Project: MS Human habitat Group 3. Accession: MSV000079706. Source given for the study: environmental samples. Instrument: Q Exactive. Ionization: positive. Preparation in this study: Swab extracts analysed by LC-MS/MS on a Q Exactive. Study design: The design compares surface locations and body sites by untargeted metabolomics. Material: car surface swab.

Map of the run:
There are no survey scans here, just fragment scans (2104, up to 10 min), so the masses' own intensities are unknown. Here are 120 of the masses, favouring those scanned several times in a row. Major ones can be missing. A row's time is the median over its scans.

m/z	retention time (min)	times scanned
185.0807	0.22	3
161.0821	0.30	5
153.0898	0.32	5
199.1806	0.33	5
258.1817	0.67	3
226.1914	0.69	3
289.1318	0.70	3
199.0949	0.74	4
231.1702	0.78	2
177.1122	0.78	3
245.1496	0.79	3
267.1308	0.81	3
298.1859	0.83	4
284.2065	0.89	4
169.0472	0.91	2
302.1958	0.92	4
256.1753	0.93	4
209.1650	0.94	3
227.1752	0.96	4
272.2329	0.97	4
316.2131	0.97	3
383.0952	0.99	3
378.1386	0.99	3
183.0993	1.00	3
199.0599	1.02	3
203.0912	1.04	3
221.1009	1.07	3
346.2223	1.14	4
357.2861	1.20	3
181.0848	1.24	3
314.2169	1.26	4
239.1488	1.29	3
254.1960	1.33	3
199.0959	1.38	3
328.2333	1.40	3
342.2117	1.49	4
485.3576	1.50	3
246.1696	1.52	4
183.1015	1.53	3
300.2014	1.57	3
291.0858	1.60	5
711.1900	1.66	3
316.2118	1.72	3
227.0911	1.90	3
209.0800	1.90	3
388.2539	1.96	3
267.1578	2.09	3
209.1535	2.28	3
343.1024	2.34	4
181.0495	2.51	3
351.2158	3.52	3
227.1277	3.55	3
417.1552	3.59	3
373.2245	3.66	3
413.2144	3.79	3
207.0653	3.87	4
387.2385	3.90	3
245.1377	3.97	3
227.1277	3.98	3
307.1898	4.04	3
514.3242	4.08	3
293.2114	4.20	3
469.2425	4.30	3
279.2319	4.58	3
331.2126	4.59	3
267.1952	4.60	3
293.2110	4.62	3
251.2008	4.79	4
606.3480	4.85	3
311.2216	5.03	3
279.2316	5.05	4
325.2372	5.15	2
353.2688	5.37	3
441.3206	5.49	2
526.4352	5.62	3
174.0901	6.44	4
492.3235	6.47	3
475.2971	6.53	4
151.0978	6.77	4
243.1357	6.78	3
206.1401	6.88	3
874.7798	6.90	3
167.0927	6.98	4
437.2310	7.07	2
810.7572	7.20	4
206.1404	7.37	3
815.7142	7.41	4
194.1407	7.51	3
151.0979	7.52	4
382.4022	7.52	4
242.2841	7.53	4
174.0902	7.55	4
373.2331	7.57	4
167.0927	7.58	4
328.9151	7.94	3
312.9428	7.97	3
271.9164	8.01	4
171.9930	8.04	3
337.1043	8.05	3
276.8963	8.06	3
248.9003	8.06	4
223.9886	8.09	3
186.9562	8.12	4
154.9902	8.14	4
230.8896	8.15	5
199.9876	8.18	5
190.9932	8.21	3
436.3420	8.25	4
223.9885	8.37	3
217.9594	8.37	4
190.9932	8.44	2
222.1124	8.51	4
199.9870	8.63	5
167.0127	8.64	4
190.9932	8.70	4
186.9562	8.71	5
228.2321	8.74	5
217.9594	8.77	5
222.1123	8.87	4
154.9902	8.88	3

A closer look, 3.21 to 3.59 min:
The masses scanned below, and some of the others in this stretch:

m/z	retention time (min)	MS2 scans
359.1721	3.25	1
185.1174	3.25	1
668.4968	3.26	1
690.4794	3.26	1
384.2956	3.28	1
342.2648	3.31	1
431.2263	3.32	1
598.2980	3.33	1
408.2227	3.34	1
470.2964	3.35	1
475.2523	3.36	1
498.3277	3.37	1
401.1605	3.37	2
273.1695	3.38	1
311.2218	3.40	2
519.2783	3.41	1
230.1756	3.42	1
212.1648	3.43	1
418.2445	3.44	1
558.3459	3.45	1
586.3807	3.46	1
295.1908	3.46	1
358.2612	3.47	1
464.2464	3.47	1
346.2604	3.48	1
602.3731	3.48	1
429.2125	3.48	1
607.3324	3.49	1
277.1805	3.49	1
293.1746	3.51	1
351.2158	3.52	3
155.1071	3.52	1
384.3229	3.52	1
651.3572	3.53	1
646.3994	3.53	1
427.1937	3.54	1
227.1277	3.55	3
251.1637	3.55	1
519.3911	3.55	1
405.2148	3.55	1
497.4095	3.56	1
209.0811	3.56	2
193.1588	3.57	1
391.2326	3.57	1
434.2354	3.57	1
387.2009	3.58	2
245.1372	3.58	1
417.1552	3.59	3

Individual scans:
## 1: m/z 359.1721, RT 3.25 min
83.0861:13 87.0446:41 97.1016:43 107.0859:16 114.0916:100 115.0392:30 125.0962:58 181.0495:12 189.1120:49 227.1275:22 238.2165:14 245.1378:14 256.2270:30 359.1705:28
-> Low-mass fragments fit 125.0962 C8H13O+, 115.0392 C5H7O3+, 114.0916 C6H12NO+, 97.1016 C7H13+, 87.0446 C4H7O2+.

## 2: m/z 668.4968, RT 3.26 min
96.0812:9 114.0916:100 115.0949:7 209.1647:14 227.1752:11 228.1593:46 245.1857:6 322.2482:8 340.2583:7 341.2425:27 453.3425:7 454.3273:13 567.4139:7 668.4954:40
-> Peaks explained: 228.1593 C12H22NO3+, 209.1647 C12H21N2O+, 114.0916 C6H12NO+. Ion C35H66N5O7+, likely [M+H]+ of C35H65N5O7; structure open. (p = 0.73).
Structure candidates for C35H65N5O7 [M+H]+, most likely first: CCCCC(=O)NCCCCCC(=O)NCCCCCC(=O)NCCCCCC(=O)NCCCCCC(=O)NCCCCCC(=O)O (in silico) (0.07); CC(C)CC(=O)NCCCCCC(=O)NCCCCCC(=O)NCCCCCC(=O)NCCCCCC(=O)NCCCCCC(=O)O (in silico) (0.03); other (0.90)

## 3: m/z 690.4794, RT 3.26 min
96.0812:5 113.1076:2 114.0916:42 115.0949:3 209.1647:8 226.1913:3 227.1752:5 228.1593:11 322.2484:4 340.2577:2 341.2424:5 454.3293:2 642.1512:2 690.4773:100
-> Elutes with scan 2, and the two masses fit one molecule, C35H65N5O7, as [M+H]+ there and [M+Na]+ here. The ion is then C35H65N5NaO7+.

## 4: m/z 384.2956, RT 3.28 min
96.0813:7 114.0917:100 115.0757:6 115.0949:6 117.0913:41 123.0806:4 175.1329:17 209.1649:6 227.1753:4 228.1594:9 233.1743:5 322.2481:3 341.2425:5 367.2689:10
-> Tentative composition C18H42NO7+. This scan alone may not settle the call. (p = 0.87)

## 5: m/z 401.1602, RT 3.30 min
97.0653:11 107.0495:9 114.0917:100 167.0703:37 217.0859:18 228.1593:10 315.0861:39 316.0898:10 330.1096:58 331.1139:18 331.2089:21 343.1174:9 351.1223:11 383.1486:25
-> Likely calcium adduct ion: CaC16H29N2O7+. (p = 0.50)

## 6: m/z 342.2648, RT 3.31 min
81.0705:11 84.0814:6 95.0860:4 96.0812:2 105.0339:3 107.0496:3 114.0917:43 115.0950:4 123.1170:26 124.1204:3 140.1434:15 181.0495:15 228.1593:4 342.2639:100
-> Peaks explained: 123.1170 C9H15+, 114.0917 C6H12NO+. Tentative composition C19H36NO4+. (p = 0.58)

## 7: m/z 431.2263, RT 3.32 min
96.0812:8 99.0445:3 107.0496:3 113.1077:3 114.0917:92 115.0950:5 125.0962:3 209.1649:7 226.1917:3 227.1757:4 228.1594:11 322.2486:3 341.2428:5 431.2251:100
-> Low-mass fragments fit 114.0917 C6H12NO+, 96.0812 C6H10N+.

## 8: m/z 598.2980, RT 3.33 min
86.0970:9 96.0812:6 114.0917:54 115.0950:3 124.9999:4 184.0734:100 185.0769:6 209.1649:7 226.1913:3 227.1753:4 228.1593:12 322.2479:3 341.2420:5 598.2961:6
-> Low-mass fragments fit 114.0917 C6H12NO+, 96.0812 C6H10N+, 86.0970 C5H12N+.

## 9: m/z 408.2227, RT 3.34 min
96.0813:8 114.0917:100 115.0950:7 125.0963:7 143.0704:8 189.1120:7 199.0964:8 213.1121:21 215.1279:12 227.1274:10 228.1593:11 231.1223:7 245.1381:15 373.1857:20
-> Fragments: 373.1857 C18H29O8+, 213.1121 C11H17O4+. Tentative composition C18H34NO9+. (p = 0.90)

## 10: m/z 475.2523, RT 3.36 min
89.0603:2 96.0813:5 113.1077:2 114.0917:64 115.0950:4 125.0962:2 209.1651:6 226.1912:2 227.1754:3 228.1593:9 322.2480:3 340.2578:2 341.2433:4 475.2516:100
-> Low-mass fragments fit 114.0917 C6H12NO+, 96.0813 C6H10N+.

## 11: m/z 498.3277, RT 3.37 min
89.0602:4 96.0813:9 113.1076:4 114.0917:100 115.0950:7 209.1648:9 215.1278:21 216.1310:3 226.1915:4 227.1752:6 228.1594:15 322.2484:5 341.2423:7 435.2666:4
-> Tentative composition C23H48NO10+. This spectrum alone may not be enough to confirm it. (p = 0.62)

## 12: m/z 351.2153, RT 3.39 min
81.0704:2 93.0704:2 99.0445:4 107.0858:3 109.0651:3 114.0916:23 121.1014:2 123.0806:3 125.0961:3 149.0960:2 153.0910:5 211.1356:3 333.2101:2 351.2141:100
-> Low-mass fragments fit 114.0916 C6H12NO+, 109.0651 C7H9O+, 107.0858 C8H11+, 99.0445 C5H7O2+, 93.0704 C7H9+.

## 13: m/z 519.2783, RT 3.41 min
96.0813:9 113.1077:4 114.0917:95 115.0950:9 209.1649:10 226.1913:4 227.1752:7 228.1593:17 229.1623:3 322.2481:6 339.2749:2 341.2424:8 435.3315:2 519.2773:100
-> Tentative composition C23H44NaO11+. This ion alone may not settle the call. Much of the strong signal is not assigned to this ion.

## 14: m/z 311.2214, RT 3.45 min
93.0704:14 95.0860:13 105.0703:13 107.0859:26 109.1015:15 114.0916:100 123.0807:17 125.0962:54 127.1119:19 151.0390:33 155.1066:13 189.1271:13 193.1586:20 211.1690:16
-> Assigned ions: 151.0390 C8H7O3+, 125.0962 C8H13O+. Ion formula C18H31O4+; adduct and structure open. (p = 0.99)

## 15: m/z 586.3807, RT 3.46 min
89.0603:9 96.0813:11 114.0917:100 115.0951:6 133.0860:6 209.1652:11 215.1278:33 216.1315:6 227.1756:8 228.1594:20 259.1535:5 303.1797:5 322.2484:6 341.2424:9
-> Tentative composition C27H56NO12+. This scan alone may not settle the call. (p = 0.79)

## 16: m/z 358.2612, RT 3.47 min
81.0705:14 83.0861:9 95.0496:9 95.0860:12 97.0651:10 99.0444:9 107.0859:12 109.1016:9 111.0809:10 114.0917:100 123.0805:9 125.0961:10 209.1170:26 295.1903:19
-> Low-mass fragments fit 114.0917 C6H12NO+, 107.0859 C8H11+, 97.0651 C6H9O+, 95.0860 C7H11+, 81.0705 C6H9+.

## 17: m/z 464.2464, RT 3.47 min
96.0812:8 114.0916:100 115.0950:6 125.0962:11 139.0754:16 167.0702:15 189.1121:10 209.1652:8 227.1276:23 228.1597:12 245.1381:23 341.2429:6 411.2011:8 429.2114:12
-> Tentative composition C21H38NO10+. This scan alone may not settle the call. (p = 0.56)

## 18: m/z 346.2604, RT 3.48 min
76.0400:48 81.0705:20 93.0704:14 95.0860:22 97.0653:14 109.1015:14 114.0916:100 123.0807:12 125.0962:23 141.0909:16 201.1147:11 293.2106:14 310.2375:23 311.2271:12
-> Tentative composition C18H36NO5+. This scan alone may not settle the call. (p = 0.80)

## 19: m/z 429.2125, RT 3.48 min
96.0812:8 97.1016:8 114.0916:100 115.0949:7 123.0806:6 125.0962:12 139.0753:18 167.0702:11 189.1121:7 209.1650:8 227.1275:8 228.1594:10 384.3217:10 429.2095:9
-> Ranked ion formulas (unconfirmed): C22H29N4O5+, score 0.58. The first would be C22H28N4O5 as [M+H]+. Under C22H29N4O5+: peaks explained: 228.1594 C12H22NO3+, 167.0702 C9H11O3+, 139.0753 C8H11O2+, 125.0962 C8H13O+, 114.0916 C6H12NO+, 97.1016 C7H13+.

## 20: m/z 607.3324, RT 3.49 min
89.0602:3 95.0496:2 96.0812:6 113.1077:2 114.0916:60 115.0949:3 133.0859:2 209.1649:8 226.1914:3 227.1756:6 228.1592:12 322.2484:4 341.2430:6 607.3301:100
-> Ion formula C27H52NaO13+; adduct and structure open. This ion alone may not settle the call.

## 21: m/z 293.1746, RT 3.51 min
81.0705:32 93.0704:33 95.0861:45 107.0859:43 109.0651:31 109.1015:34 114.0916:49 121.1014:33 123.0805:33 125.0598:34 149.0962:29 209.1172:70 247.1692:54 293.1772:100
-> Losses from the precursor: CH2O2 to 247.1692. Low-mass fragments fit 121.1014 C9H13+, 114.0916 C6H12NO+, 109.1015 C8H13+, 107.0859 C8H11+, 95.0861 C7H11+.

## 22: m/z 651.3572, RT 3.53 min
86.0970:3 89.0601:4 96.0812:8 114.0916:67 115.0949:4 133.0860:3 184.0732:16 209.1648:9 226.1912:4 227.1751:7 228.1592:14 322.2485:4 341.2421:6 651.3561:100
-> Ion formula C29H56NaO14+; adduct and structure open. This ion alone may not settle the call.

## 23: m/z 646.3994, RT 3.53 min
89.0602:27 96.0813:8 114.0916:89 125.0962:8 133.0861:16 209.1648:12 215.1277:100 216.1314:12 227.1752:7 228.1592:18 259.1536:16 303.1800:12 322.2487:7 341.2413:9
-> Ion formula C29H60NO14+; adduct and structure open. This scan alone may not settle the call. (p = 0.94)

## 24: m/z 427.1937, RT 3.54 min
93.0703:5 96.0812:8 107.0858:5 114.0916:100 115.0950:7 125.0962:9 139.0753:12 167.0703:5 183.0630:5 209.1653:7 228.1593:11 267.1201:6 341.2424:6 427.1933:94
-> Tentative composition C19H32NaO9+. This ion alone may not settle the call. Much of the strong signal is not assigned to this ion.

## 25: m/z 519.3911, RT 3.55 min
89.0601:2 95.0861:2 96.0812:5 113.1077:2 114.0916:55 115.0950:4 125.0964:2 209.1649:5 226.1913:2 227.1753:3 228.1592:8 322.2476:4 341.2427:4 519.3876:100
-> Low-mass fragments fit 114.0916 C6H12NO+, 96.0812 C6H10N+.

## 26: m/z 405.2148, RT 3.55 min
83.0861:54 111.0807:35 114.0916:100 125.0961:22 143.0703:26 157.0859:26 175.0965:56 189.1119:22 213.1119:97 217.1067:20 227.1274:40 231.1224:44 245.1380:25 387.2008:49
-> Ranked ion formulas (unconfirmed): C18H34N2O6P+, score 0.10. Low-mass fragments fit 114.0916 C6H12NO+, 111.0807 C7H11O+, 83.0861 C6H11+.

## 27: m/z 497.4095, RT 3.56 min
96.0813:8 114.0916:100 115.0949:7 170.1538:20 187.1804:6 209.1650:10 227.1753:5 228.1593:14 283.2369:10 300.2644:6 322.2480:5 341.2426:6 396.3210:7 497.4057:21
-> Low-mass fragments fit 114.0916 C6H12NO+, 96.0813 C6H10N+.

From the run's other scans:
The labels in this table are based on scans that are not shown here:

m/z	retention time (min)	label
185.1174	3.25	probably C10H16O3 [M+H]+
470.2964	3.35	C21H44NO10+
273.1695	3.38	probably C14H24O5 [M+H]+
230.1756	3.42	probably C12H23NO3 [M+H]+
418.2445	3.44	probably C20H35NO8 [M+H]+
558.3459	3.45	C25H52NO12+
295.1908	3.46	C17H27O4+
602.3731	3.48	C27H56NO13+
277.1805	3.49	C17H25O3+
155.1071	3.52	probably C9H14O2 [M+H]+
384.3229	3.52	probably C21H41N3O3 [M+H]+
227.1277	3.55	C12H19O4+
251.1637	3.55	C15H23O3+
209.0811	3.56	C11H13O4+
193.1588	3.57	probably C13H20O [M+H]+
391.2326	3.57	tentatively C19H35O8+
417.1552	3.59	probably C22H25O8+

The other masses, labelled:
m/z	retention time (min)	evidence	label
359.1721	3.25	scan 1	unknown
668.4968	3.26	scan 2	probably C35H65N5O7 [M+H]+
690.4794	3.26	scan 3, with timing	probably [M+Na]+ of the molecule that gives 668.4968 (C35H65N5O7)
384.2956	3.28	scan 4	tentatively C18H42NO7+
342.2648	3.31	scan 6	tentatively C19H36NO4+
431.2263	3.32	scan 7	unknown
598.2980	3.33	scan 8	unknown
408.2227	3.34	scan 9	tentatively C18H34NO9+
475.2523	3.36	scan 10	unknown
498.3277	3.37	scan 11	tentatively C23H48NO10+
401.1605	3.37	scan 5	probably a calcium adduct ion
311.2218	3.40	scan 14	C18H31O4+
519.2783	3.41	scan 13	tentatively C23H44NaO11+ (the spectrum may be mixed)
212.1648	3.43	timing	probably [M+H-H2O]+ of the molecule that gives 230.1756 (C12H23NO3)
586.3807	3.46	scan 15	tentatively C27H56NO12+
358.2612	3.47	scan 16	unknown
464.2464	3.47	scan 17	tentatively C21H38NO10+
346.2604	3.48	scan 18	tentatively C18H36NO5+
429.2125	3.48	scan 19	unknown
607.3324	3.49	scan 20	probably C27H52NaO13+
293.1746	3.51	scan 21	unknown
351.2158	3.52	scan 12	unknown
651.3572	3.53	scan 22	probably C29H56NaO14+
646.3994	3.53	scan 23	probably C29H60NO14+
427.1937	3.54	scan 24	tentatively C19H32NaO9+ (the spectrum may be mixed)
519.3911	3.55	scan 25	unknown
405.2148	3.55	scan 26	unknown
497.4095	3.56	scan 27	unknown
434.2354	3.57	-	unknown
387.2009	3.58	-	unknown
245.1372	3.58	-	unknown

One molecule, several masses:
- At 3.26 min, 2 masses probably come from one molecule, C35H65N5O7: 668.4968 [M+H]+ and 690.4794 [M+Na]+.
- At 3.42 min, 2 masses probably come from one molecule, C12H23NO3: 230.1756 [M+H]+ and 212.1648 [M+H-H2O]+.